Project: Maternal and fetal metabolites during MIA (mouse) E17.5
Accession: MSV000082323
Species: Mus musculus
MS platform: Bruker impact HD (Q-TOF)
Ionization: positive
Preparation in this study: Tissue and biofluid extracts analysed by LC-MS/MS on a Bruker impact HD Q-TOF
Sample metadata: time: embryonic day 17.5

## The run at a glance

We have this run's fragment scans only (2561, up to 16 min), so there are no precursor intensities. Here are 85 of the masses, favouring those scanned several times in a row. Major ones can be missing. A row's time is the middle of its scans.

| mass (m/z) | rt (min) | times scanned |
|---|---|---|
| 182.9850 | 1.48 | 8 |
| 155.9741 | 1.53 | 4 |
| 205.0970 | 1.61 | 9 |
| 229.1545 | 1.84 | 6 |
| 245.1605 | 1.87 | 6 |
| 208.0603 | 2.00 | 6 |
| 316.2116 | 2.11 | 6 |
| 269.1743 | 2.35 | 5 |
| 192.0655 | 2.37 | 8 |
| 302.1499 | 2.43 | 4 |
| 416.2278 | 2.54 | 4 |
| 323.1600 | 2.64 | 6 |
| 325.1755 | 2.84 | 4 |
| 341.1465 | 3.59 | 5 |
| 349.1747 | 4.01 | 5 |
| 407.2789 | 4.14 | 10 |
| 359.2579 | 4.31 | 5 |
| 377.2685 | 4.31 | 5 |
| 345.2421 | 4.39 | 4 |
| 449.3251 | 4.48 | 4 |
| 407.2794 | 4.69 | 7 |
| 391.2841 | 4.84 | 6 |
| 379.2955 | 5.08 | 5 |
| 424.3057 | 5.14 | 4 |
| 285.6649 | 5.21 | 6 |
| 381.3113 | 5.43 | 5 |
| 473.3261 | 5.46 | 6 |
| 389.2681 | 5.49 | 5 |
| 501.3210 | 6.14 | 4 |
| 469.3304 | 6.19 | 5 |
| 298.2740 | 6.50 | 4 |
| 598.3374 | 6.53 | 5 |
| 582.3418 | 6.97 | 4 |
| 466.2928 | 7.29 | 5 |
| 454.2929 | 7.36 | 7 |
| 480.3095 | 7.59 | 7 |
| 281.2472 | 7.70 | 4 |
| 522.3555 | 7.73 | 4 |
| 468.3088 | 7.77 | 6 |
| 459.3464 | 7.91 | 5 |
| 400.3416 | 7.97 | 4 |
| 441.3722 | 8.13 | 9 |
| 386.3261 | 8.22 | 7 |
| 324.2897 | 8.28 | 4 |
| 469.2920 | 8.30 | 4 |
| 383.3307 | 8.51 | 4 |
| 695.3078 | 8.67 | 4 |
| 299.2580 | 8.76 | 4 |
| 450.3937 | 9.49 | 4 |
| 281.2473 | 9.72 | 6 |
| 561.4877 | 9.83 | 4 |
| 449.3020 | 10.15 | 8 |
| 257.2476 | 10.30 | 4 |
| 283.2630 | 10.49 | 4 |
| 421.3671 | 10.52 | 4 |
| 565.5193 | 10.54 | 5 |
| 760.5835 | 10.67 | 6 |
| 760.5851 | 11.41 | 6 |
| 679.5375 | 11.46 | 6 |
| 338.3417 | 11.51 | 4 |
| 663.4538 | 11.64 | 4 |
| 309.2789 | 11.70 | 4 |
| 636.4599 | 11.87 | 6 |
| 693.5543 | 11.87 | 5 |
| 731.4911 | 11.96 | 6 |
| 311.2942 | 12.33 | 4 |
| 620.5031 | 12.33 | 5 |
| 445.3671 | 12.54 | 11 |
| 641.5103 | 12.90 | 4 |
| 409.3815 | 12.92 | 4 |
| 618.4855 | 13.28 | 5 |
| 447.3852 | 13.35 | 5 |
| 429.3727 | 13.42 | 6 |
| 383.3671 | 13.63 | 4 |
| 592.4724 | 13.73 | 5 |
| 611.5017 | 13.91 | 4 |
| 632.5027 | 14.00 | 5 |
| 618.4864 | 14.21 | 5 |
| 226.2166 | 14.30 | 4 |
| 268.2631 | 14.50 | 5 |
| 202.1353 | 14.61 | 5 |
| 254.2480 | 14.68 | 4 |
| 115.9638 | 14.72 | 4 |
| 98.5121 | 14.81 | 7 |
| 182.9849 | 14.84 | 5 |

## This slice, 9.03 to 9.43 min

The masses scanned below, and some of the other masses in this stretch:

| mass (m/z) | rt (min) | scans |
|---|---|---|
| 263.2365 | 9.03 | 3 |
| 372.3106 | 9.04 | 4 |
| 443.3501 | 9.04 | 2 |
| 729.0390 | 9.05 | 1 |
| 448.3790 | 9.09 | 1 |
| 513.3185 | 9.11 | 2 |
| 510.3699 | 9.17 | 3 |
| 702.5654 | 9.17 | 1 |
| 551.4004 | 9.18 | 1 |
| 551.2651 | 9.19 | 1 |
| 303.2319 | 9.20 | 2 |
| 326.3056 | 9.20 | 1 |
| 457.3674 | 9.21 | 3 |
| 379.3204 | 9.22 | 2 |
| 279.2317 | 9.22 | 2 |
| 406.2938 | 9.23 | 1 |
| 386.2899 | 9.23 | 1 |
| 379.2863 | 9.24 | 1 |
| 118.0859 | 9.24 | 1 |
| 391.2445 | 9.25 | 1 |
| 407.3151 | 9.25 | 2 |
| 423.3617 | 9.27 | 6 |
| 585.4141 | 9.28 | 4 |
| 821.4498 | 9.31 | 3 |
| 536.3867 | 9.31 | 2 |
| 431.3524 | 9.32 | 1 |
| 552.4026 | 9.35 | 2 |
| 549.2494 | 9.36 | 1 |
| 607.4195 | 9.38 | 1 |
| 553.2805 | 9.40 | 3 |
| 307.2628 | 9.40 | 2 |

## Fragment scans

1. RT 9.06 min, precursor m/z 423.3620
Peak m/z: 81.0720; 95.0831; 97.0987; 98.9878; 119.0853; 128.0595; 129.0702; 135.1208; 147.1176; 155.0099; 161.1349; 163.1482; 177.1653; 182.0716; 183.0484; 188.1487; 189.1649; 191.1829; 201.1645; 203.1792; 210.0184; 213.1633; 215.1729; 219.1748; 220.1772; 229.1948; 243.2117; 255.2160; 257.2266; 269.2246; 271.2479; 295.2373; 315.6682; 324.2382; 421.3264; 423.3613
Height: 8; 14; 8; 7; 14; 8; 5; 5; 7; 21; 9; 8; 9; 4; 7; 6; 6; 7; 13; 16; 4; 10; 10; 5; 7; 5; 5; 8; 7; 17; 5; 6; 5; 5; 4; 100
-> Composition C30H47O+; not identified further. This scan alone may not settle the call.

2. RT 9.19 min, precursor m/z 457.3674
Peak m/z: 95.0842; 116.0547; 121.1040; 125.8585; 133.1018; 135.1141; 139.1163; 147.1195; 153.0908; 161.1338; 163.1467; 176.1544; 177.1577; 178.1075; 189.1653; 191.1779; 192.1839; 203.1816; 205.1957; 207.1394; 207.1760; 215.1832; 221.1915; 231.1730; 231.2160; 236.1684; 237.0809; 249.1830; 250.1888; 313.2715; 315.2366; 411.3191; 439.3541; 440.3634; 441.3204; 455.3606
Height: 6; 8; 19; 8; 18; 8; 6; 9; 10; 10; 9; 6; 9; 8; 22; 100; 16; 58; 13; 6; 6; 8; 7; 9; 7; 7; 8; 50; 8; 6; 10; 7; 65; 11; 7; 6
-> Composition C30H49O3+; not identified further. This scan alone may not settle the call.

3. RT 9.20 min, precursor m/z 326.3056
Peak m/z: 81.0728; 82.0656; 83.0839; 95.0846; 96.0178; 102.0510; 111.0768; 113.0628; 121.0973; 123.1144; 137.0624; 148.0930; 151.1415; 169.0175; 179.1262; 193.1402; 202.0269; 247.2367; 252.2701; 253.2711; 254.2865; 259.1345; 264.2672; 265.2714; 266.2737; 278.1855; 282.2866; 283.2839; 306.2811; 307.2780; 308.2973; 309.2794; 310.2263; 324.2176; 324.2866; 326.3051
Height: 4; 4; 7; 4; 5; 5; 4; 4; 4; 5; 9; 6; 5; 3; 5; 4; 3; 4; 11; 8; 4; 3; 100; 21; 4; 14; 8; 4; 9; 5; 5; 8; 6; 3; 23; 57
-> Composition C20H40NO2+; not identified further.

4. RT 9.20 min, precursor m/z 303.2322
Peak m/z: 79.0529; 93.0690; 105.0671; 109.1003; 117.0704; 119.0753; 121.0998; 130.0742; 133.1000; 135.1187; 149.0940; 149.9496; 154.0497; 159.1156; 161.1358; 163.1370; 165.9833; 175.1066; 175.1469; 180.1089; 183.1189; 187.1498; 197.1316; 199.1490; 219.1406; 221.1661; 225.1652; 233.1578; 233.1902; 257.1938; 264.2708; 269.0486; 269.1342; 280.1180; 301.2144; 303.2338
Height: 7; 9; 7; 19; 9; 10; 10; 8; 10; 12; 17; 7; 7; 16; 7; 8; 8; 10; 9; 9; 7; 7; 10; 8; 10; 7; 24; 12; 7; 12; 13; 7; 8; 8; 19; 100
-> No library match. No formula scored well.

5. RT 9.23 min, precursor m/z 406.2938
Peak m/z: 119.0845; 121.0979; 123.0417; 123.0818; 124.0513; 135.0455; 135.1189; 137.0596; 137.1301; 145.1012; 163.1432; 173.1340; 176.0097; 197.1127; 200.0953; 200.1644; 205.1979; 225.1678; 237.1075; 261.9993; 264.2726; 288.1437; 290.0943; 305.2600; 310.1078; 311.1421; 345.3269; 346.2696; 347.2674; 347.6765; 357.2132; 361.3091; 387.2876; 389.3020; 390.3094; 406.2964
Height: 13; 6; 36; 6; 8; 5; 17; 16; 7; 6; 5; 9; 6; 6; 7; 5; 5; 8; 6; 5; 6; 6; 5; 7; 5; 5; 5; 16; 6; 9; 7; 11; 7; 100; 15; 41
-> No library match. No formula scored well. Low-mass fragments fit 145.1012 C11H13+, 137.0596 C8H9O2+.

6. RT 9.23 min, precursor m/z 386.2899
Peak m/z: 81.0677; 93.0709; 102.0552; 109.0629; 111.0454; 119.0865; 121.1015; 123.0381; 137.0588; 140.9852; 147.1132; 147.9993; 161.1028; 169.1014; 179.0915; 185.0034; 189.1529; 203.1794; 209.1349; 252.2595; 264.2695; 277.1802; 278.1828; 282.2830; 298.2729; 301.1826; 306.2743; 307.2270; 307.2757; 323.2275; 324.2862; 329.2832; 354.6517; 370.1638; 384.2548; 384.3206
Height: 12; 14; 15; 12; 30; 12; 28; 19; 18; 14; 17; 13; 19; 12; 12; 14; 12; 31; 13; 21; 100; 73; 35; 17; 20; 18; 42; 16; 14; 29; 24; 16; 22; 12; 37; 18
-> Tentative composition C21H40NO5+. Much of the strong signal is not assigned to this ion.

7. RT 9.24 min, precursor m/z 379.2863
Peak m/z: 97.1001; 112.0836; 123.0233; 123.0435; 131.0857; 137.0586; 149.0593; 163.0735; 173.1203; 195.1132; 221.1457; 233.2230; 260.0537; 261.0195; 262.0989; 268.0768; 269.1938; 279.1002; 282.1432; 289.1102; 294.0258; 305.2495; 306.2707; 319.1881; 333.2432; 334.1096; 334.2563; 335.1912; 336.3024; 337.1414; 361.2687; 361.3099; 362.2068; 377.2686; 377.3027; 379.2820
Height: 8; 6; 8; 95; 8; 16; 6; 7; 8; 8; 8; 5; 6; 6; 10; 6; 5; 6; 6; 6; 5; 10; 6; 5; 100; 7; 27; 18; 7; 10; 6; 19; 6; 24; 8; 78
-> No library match. No formula scored well. Losses from the precursor: C2H6O to 333.2432. Low-mass fragments fit 131.0857 C10H11+.

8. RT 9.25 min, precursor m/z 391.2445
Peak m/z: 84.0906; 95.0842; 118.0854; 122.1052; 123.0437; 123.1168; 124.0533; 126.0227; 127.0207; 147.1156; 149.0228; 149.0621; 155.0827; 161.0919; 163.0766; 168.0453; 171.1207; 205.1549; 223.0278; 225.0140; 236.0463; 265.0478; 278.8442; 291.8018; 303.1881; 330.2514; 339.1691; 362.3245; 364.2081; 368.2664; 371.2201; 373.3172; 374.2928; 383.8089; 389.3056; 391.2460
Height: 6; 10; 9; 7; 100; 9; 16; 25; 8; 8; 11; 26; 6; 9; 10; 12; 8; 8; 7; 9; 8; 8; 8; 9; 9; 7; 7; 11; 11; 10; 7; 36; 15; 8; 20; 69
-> Tentative composition C21H36NaO5+. This ion alone may not settle the call.

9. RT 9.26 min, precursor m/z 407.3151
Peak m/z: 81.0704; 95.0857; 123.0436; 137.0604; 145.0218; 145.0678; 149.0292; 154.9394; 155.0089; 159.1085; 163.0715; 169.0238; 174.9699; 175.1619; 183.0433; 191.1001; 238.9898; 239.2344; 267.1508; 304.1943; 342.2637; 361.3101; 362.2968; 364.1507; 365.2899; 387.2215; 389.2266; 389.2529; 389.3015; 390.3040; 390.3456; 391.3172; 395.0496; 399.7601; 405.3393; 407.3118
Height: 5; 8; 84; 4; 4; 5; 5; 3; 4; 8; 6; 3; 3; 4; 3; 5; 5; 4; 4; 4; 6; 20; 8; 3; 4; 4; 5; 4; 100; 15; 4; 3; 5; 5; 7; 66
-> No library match. No formula scored well. Losses from the precursor: CH2O2 to 361.3101. Low-mass fragments fit 123.0436 C7H7O2+, 95.0857 C7H11+.

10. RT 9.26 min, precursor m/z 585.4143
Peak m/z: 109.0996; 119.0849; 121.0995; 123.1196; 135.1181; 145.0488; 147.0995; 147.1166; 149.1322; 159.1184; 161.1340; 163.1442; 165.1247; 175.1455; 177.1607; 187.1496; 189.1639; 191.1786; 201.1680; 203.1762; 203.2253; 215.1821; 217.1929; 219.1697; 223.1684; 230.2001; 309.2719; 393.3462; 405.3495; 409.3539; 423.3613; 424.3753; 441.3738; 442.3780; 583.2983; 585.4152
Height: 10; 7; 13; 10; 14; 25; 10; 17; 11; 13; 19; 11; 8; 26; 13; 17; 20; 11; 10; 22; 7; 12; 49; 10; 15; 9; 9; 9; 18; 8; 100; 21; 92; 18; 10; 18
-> Tentative composition C36H57O6+. Confidence 0.86.
Peak formulas, by exact mass: 585.4152: C36H57O6+ (precursor); 441.3738: C30H49O2+; 423.3613: C30H47O+; 223.1684: C14H23O2+; 191.1786: C14H23+; 189.1639: C14H21+; 149.1322: C11H17+; 147.1166: C11H15+; 145.0488: C6H9O4+; 119.0849: C9H11+

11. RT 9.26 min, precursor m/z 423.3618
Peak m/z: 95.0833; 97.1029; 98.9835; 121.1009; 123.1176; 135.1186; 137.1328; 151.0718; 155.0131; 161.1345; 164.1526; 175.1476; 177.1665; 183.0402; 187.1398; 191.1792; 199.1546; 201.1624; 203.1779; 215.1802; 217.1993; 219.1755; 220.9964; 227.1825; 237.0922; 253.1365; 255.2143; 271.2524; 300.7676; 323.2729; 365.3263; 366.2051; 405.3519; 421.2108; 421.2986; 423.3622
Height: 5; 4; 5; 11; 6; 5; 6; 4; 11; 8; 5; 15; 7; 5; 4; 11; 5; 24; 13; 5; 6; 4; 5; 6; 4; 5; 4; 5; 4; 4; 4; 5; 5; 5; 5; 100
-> Tentative composition C30H47O+.

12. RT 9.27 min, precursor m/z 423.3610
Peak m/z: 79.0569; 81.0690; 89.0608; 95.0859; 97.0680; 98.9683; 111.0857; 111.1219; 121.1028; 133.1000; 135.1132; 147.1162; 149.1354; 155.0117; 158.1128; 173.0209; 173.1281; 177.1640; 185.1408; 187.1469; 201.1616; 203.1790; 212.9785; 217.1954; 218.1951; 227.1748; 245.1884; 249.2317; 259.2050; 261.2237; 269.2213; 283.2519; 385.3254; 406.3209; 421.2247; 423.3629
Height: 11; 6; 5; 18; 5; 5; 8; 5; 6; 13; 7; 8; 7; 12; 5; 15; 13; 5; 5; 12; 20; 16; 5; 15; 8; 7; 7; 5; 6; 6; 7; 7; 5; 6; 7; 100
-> Tentative composition C30H47O+. This scan alone may not settle the call.

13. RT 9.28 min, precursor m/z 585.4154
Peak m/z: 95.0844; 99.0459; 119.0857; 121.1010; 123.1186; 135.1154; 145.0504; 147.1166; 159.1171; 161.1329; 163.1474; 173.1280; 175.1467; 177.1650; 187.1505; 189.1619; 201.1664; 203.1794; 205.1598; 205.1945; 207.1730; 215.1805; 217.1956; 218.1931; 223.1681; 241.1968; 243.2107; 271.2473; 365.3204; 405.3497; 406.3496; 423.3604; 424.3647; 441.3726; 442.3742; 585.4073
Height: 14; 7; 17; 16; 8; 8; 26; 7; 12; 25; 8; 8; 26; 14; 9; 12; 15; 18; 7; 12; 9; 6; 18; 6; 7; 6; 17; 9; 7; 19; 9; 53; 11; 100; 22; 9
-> Tentative composition C36H57O6+. Confidence 0.86.
Peak formulas, by exact mass: 441.3726: C30H49O2+; 423.3604: C30H47O+; 405.3497: C30H45+; 365.3204: C27H41+; 243.2107: C18H27+; 223.1681: C14H23O2+; 217.1956: C16H25+; 205.1945: C15H25+; 203.1794: C15H23+; 163.1474: C12H19+; 161.1329: C12H17+; 159.1171: C12H15+; 147.1166: C11H15+; 145.0504: C6H9O4+; 121.1010: C9H13+; 119.0857: C9H11+

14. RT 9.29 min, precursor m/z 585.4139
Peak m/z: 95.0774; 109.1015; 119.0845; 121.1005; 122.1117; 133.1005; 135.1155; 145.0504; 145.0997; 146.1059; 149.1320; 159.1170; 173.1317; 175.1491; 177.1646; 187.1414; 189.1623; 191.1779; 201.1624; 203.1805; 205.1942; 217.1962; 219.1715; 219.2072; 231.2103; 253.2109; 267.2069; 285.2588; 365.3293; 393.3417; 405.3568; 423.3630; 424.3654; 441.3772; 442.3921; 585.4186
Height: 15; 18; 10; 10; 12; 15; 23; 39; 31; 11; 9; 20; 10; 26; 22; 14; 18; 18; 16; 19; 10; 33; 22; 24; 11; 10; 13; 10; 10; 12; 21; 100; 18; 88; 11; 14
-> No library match. No formula scored well. Low-mass fragments fit 173.1317 C13H17+, 159.1170 C12H15+, 149.1320 C11H17+, 145.0504 C7H5N4+, 133.1005 C10H13+, 121.1005 C9H13+, 109.1015 C8H13+.

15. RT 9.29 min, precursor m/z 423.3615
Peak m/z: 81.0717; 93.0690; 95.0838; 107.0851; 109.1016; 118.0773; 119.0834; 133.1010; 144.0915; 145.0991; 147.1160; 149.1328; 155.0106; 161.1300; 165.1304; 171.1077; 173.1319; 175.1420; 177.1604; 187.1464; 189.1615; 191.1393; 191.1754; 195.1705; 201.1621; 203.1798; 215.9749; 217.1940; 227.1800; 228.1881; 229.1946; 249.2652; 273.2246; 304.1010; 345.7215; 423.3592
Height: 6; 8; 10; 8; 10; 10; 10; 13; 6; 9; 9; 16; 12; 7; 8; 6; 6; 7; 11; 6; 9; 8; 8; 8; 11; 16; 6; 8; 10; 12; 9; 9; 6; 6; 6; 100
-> Composition C30H47O+; not identified further.

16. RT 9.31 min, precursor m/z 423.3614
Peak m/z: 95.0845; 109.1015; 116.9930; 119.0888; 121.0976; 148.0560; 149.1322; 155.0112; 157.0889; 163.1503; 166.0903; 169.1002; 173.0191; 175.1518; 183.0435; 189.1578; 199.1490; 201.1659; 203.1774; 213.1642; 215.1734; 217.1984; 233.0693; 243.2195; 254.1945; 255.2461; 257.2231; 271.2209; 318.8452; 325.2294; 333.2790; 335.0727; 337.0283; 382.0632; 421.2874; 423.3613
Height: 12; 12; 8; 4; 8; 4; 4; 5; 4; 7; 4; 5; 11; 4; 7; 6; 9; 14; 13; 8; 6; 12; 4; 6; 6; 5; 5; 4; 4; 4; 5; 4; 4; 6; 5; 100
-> Composition C30H47O+; not identified further. This scan alone may not settle the call.

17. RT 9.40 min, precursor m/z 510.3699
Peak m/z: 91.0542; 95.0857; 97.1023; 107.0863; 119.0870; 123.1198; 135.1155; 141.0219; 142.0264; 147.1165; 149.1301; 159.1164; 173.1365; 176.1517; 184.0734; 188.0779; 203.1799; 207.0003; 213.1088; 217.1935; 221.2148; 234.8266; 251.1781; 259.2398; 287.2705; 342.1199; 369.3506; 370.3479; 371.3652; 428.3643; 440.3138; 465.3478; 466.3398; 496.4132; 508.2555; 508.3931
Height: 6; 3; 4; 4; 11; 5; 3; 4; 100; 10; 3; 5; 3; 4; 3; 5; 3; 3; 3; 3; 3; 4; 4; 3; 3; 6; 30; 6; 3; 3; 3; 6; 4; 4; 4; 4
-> [M+H]+ of C29H52NO4P; probably CC(C)CCCC(C)C1CCC2C3CC=C4CC(OP(=O)(O)OCCN)CCC4(C)C3CCC12C or a near isomer. Confidence 0.75. Likely class: Steroids and steroid derivatives.
Peak formulas, by exact mass: 465.3478: C28H50O3P+ loss of CH3NO; 369.3506: C27H45+; 159.1164: C12H15+; 147.1165: C11H15+; 142.0264: C2H9NO4P+; 91.0542: C7H7+
Possible structures for C29H52NO4P [M+H]+ (probability): CC(C)CCCC(C)C1CCC2C3CC=C4CC(OP(=O)(O)OCCN)CCC4(C)C3CCC12C: 0.43; none of these: 0.57

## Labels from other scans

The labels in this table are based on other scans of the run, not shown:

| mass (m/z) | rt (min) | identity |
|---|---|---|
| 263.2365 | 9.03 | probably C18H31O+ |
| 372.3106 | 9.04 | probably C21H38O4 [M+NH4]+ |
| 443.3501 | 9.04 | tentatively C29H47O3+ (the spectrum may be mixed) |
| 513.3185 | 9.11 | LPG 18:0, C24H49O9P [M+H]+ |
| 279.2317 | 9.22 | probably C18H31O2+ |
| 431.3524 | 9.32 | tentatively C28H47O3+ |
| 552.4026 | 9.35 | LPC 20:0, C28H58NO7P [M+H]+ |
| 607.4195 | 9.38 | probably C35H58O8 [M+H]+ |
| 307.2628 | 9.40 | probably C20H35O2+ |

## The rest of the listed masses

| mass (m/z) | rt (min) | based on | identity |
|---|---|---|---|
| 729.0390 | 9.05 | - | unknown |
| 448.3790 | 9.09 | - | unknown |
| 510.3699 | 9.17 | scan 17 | likely CC(C)CCCC(C)C1CCC2C3CC=C4CC(OP(=O)(O)OCCN)CCC4(C)C3CCC12C or an isomer, C29H52NO4P [M+H]+ |
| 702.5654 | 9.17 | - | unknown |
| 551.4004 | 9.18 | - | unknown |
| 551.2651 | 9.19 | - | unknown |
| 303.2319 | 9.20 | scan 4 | unknown |
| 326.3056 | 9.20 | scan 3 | probably C20H40NO2+ |
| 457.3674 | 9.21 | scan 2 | probably C30H49O3+ |
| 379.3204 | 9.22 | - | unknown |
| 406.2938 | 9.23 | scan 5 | unknown |
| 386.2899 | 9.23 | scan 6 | tentatively C21H40NO5+ (the spectrum may be mixed) |
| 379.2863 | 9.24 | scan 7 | unknown |
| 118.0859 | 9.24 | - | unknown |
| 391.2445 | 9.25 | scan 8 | tentatively C21H36NaO5+ |
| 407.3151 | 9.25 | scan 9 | unknown |
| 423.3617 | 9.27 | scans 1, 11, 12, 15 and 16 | probably C30H47O+ |
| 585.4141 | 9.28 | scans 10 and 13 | tentatively C36H57O6+ |
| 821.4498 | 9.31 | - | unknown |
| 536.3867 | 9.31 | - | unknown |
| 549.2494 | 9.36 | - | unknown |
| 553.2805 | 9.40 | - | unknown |